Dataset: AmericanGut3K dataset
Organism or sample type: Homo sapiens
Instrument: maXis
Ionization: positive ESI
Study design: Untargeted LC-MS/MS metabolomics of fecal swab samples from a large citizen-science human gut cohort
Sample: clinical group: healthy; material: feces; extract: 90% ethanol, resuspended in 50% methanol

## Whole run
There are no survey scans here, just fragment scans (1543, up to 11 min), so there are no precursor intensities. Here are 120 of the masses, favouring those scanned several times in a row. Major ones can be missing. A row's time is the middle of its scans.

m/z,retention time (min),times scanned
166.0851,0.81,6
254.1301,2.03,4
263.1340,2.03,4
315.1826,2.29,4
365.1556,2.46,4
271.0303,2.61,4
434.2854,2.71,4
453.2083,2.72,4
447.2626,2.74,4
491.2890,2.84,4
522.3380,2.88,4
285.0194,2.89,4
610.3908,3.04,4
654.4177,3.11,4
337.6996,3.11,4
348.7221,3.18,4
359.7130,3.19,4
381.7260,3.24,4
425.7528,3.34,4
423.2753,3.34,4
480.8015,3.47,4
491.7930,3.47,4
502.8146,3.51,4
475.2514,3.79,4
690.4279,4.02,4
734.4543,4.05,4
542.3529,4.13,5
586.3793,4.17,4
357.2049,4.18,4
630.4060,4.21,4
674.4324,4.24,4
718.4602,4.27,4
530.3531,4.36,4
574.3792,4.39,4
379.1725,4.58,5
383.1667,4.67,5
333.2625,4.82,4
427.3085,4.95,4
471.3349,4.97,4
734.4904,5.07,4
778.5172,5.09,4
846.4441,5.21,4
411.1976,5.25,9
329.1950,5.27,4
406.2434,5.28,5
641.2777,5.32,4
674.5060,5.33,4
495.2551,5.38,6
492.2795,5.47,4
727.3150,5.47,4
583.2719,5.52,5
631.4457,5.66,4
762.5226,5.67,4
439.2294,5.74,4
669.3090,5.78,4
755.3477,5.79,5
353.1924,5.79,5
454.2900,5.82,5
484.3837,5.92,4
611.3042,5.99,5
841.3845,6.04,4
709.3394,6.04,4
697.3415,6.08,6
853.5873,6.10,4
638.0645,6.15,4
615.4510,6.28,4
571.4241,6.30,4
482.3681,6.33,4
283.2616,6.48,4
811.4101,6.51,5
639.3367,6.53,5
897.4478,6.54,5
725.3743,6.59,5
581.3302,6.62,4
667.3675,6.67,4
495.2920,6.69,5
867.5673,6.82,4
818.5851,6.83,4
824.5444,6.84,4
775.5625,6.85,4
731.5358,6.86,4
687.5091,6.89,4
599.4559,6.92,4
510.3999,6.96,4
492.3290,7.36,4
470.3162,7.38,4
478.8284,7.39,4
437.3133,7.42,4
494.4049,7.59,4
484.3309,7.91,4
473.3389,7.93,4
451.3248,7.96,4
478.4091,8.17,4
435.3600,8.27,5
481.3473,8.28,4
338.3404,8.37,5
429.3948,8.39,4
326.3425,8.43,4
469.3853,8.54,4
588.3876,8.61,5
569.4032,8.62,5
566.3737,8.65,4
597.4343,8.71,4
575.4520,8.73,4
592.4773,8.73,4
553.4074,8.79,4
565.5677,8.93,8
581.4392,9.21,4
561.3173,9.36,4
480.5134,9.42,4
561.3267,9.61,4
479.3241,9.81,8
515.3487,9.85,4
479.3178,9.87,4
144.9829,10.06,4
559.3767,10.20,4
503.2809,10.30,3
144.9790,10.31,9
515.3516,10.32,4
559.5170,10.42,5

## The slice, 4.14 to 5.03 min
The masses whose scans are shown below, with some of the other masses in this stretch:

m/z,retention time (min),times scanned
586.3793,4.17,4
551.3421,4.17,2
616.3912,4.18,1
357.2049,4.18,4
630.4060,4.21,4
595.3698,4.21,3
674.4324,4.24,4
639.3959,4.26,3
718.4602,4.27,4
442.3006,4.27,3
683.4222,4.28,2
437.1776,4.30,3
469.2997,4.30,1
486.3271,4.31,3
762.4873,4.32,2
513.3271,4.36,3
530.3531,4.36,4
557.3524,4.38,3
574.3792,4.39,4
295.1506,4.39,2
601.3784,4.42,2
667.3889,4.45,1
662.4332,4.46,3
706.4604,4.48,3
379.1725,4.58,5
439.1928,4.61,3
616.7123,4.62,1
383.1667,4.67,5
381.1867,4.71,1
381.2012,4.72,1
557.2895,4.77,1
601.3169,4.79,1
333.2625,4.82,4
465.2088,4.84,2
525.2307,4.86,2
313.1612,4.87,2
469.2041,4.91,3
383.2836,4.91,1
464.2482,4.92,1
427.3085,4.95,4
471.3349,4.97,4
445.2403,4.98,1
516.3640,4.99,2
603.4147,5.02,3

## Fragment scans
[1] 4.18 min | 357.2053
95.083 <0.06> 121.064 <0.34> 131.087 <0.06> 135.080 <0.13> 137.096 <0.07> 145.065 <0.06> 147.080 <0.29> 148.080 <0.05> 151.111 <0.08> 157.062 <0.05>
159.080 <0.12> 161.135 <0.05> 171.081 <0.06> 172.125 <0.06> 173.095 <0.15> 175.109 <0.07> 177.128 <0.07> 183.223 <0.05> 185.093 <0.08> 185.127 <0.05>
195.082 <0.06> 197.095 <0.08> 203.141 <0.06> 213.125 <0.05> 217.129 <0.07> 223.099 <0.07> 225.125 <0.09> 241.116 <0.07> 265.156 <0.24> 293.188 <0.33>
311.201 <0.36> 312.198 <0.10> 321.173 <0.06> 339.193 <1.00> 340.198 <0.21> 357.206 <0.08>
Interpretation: Likely formula C22H28O4 ([M+H]+, ion C22H29O4+). (p = 0.94).
Fragment ions:
  357.206: C22H29O4+ precursor
  339.193: C22H27O3+ (loss of H2O)
  311.201: C21H27O2+ (loss of CH2O2)
  293.188: C21H25O+ (loss of CH2O2 + H2O)
  197.095: C14H13O+
  177.128: C12H17O+
  173.095: C12H13O+
  171.081: C12H11O+
  159.080: C11H11O+
  151.111: C10H15O+
  147.080: C10H11O+
  145.065: C10H9O+
  137.096: C9H13O+
  135.080: C9H11O+
  121.064: C8H9O+
Chance of each structure for C22H28O4 [M+H]+:
  CC(C(=O)O)C1CCC2C3CCC4=CC(=O)C=CC4(C)C3C(=O)CC12C: 0.08
  CC1CC2C3CCC4=CC(=O)C=CC4(C)C3CCC2(C)C1C(=O)C(=O)O: 0.05
  CC(C(=O)O)C1CCC2C3CCC4=CC(=O)C=CC4(C)C3CC(=O)C12C (in silico): 0.05
  CC1CC2C3CCC4=CC(=O)C=CC4(C)C34OC4CC2(C)C1C(=O)CO: 0.04
  something else: 0.78

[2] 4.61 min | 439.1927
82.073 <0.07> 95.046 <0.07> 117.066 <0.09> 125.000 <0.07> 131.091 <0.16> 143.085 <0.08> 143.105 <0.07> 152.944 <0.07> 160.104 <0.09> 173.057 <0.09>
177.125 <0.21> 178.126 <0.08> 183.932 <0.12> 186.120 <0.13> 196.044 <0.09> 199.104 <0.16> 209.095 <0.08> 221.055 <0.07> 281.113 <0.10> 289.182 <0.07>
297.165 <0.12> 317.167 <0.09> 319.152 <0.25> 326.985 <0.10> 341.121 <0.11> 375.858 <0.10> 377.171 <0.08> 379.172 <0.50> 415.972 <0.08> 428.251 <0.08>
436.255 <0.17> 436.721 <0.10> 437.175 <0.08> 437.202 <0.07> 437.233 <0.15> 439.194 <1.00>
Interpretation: The ion is C20H32NaO9+. A better scan would help confirm this.

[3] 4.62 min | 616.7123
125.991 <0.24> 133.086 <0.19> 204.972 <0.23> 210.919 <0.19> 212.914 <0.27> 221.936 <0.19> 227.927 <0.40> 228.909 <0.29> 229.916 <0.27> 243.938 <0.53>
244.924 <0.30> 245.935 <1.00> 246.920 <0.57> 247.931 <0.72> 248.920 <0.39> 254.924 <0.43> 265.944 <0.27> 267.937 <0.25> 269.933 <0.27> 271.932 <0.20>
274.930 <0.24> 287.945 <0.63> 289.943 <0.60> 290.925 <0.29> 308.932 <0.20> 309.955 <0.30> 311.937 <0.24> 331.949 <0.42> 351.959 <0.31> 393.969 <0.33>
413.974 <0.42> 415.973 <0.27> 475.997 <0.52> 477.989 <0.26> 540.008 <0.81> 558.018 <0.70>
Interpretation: Likely inorganic or metal-containing ion. (p = 0.80)

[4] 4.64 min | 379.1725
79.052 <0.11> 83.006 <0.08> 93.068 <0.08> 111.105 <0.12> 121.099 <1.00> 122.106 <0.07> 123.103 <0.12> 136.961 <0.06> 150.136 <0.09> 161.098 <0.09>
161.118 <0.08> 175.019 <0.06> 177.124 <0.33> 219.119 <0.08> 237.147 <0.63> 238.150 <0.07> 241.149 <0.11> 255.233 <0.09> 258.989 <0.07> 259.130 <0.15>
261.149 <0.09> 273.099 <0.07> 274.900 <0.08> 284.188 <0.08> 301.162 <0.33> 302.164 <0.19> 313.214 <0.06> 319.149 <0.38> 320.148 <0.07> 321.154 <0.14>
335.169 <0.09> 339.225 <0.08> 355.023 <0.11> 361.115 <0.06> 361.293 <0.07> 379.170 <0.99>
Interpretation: Likely formula C18H28O7 ([M+Na]+, ion C18H28NaO7+). (p = 0.93). Class: Carboxylic acids and derivatives.
Fragment ions:
  379.170: C18H28NaO7+ precursor
  319.149: C16H24NaO5+ (loss of C2H4O2)
  261.149: C16H21O3+
  259.130: C14H20NaO3+
  237.147: C14H21O3+

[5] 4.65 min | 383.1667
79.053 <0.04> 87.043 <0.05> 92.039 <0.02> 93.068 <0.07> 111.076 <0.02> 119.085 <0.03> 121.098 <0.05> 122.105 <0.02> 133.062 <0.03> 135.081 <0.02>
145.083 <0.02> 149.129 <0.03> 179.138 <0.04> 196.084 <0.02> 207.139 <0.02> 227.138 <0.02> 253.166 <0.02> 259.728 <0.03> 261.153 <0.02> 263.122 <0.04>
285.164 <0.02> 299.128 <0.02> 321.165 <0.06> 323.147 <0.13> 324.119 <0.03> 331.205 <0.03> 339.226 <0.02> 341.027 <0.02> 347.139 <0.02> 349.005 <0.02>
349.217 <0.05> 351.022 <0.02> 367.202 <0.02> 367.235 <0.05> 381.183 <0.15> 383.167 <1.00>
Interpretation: Ion formula probably C17H28NaO8+. A better scan would help confirm this.

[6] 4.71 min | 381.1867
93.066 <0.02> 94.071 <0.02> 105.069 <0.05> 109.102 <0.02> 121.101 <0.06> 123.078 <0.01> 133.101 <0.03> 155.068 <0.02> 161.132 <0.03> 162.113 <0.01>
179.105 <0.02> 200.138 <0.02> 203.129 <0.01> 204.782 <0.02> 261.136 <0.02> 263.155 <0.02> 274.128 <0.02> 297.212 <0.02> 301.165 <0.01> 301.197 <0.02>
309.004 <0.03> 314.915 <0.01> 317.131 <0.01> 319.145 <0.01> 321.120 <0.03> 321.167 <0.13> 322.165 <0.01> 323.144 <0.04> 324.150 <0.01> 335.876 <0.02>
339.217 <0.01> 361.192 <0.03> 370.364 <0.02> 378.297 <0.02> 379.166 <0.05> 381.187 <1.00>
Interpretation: Ion formula probably C18H30NaO7+. A better scan would help confirm this.

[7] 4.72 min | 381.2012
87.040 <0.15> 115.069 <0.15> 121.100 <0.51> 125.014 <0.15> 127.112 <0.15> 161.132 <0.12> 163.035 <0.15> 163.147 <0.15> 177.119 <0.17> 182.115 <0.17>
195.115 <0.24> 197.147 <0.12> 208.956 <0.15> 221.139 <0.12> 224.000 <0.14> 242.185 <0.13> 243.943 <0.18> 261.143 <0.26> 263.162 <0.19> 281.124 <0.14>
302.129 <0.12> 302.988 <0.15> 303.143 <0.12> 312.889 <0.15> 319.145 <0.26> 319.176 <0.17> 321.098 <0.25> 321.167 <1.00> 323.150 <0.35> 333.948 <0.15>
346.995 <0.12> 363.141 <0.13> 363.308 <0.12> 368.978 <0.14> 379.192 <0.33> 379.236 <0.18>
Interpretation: Ion formula probably C22H30NaO4+. This ion alone may not settle the call.

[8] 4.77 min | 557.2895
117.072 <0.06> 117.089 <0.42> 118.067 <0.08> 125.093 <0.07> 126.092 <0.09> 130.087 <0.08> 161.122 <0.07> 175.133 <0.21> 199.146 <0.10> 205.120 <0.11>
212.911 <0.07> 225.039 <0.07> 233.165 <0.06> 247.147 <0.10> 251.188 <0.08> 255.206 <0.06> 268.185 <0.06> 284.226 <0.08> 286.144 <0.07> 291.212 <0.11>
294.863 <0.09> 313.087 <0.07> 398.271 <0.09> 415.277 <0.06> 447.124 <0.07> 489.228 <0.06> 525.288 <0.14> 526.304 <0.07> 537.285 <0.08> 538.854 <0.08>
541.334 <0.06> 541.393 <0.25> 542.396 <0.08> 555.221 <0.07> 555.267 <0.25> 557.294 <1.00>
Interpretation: Precursor loses HF to 537.285, C5H8 to 489.228. Low-mass fragments fit 130.087 C6H12NO2+, 126.092 C7H12NO+.

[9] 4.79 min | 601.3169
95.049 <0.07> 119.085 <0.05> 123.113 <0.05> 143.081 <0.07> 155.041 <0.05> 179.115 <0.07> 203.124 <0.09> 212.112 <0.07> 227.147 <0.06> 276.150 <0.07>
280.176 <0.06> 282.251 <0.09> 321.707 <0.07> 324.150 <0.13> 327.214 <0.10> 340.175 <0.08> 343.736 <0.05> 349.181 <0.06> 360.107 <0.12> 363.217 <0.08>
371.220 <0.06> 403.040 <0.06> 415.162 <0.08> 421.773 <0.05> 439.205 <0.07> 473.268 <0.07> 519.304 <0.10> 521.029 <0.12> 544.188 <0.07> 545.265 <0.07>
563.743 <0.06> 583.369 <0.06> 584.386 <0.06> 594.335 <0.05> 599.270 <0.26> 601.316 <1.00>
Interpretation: Low-mass fragments fit 143.081 C6H11N2O2+, 119.085 C9H11+, 95.049 C6H7O+.

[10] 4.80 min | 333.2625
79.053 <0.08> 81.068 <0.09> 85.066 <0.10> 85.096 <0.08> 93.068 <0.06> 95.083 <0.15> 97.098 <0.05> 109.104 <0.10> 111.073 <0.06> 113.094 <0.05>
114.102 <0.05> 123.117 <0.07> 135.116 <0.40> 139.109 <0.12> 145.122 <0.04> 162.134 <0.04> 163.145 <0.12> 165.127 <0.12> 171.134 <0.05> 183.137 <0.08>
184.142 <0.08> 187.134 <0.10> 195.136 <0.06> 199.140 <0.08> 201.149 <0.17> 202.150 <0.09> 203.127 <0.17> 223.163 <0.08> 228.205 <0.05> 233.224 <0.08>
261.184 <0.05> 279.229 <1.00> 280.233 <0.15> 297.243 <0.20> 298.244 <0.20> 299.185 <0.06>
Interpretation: The ion is C18H37O5+. A better scan would help confirm this.

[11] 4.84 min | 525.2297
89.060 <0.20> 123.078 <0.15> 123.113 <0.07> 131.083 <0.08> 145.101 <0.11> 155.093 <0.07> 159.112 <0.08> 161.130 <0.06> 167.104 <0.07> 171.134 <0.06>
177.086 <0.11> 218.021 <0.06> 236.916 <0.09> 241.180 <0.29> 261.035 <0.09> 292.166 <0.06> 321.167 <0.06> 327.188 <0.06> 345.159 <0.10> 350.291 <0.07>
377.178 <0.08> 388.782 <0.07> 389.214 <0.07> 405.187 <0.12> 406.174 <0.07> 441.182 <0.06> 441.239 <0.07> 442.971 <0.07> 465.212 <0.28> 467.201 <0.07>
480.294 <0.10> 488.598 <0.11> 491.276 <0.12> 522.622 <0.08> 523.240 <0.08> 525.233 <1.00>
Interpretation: Ion formula probably C24H38NaO11+. A better scan would help confirm this. (p = 0.82).
Fragment ions:
  525.233: C24H38NaO11+ precursor
  465.212: C24H33O9+
  405.187: C20H30NaO7+
  292.166: C17H24O4+•
  261.035: C11H10NaO6+
  241.180: C14H25O3+
  218.021: C11H6O5+•
  167.104: C8H16NaO2+
  145.101: C11H13+
  123.078: C6H12NaO+
  89.060: C4H9O2+

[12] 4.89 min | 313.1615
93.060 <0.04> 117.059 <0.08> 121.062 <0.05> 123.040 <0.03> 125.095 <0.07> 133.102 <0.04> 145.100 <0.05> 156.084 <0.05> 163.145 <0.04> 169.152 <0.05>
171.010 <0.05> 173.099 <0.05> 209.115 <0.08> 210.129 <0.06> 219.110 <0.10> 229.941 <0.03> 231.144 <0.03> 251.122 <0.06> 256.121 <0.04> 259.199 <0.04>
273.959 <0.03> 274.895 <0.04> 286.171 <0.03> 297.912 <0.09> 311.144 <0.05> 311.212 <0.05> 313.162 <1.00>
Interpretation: Ion formula probably C14H26NaO6+. A better scan would help confirm this.

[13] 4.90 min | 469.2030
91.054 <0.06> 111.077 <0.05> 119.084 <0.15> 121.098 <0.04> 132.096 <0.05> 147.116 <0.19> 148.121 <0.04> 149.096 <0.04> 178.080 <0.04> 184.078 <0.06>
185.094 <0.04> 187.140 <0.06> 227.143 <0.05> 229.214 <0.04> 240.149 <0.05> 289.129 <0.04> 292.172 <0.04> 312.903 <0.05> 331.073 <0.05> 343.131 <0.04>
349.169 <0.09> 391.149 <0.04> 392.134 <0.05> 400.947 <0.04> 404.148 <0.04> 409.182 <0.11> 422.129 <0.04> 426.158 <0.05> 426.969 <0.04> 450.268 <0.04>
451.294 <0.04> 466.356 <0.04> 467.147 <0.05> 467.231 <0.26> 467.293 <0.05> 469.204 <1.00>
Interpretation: Ion formula probably C21H34NaO10+. A better scan would help confirm this.

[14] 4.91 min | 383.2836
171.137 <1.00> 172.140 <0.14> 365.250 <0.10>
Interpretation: Formula candidates: C20H39N4OS+, score 0.17.

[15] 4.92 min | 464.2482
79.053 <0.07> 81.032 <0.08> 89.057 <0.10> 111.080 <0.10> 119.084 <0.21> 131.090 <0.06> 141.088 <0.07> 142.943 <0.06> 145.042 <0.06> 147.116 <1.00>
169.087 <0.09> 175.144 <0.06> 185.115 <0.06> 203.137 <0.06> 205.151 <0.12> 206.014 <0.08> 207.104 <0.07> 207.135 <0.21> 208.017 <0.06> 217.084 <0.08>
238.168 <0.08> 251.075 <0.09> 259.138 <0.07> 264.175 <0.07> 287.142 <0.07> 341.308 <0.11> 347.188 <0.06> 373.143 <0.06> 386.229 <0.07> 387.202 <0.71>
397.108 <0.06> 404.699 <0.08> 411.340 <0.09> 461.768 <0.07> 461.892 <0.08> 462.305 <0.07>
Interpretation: Ion formula probably C21H38NO10+. A better scan would help confirm this. (p = 0.81).
Fragment ions:
  387.202: C19H31O8+ (loss of C2H7NO2)
  251.075: C9H15O8+
  147.116: C11H15+
  111.080: C7H11O+
  79.053: C6H7+

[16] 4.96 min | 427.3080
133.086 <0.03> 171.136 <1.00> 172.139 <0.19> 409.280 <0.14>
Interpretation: Formula candidates: C25H39N4O2+, score 0.18.

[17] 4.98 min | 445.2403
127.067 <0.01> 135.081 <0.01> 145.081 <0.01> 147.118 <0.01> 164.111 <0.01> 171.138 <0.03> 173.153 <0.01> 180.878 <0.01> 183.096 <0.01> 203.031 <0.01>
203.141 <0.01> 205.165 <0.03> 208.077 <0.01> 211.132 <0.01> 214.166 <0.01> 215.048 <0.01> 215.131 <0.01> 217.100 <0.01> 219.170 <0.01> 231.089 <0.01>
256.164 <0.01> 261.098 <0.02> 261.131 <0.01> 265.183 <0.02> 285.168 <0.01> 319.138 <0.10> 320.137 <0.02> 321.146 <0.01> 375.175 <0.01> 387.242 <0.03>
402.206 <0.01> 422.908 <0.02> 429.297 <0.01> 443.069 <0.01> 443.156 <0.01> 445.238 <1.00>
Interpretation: Ion formula probably C20H38NaO9+. (p = 0.74).
Fragment ions:
  445.238: C20H38NaO9+ precursor
  319.138: C14H23O8+
  261.131: C10H22NaO6+
  261.098: C11H17O7+
  219.170: C13H24NaO+
  217.100: C17H13+
  211.132: C12H19O3+
  203.141: C12H20NaO+
  173.153: C10H21O2+
  171.138: C10H19O2+
  147.118: C11H15+
  135.081: C9H11O+
Chance of each structure for C20H38O9 [M+Na]+:
  CCCCCCCC(=O)OCCOCCOCCOCCOCCOCC(=O)O: 0.08
  CCCCC(CC)C(=O)OCCOCCOCCOCCOCCOCC(=O)O: 0.07
  something else: 0.85

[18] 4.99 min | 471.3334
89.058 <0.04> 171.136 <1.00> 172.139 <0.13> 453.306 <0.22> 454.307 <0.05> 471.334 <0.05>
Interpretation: Formula candidates: C27H43N4O3+, score 0.29.

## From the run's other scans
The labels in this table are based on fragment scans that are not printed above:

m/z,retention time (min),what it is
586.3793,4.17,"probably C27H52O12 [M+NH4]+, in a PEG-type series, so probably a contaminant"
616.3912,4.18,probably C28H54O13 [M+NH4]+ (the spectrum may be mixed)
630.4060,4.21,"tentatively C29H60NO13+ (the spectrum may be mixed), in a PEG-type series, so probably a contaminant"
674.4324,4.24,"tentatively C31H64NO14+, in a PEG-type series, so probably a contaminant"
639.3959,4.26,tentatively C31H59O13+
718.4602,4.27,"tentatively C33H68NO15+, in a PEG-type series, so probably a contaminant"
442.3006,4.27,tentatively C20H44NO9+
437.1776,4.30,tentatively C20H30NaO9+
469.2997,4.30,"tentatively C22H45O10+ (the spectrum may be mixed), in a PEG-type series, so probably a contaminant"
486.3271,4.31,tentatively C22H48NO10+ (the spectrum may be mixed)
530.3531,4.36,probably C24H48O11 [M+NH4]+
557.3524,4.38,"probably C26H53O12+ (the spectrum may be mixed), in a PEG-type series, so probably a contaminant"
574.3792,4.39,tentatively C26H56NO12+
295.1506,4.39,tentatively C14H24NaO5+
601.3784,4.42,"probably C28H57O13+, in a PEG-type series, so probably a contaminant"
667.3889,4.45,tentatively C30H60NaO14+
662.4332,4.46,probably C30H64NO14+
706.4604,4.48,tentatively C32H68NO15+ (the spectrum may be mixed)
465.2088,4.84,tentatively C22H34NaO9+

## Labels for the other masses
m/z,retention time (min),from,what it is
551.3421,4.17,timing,"probably [M+H-H2O]+ of the molecule that gives 586.3793 (C27H52O12), in a PEG-type series, so probably a contaminant"
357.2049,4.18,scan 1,probably C22H28O4 [M+H]+
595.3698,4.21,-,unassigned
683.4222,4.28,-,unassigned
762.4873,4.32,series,"likely a PEG-type polymer or detergent, in a series 44.026 Da apart in neutral mass"
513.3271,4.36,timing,probably [M+H]+ of the molecule that gives 530.3531 (C24H48O11)
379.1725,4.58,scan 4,probably C18H28O7 [M+Na]+
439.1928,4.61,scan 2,probably C20H32NaO9+
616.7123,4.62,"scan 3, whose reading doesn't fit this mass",unassigned
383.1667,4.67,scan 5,tentatively C17H28NaO8+
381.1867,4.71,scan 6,tentatively C18H30NaO7+
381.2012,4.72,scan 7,tentatively C22H30NaO4+
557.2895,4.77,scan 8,unassigned
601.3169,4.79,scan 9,unassigned
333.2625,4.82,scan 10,probably C18H37O5+
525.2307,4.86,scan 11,tentatively C24H38NaO11+
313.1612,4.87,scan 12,tentatively C14H26NaO6+
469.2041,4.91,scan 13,tentatively C21H34NaO10+
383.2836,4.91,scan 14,unassigned
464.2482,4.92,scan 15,tentatively C21H38NO10+
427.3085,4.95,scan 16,unassigned
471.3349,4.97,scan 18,unassigned
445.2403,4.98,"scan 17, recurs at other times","tentatively C20H38NaO9+ (perhaps background, or a peak's tail)"
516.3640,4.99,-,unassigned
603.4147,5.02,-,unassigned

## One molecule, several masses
- At 4.17 min, 2 masses probably come from one molecule, C27H52O12, in a PEG-type series, so probably a contaminant: 586.3793 [M+NH4]+ and 551.3421 [M+H-H2O]+.
- At 4.36 min, 2 masses probably come from one molecule, C24H48O11: 530.3531 [M+NH4]+ and 513.3271 [M+H]+.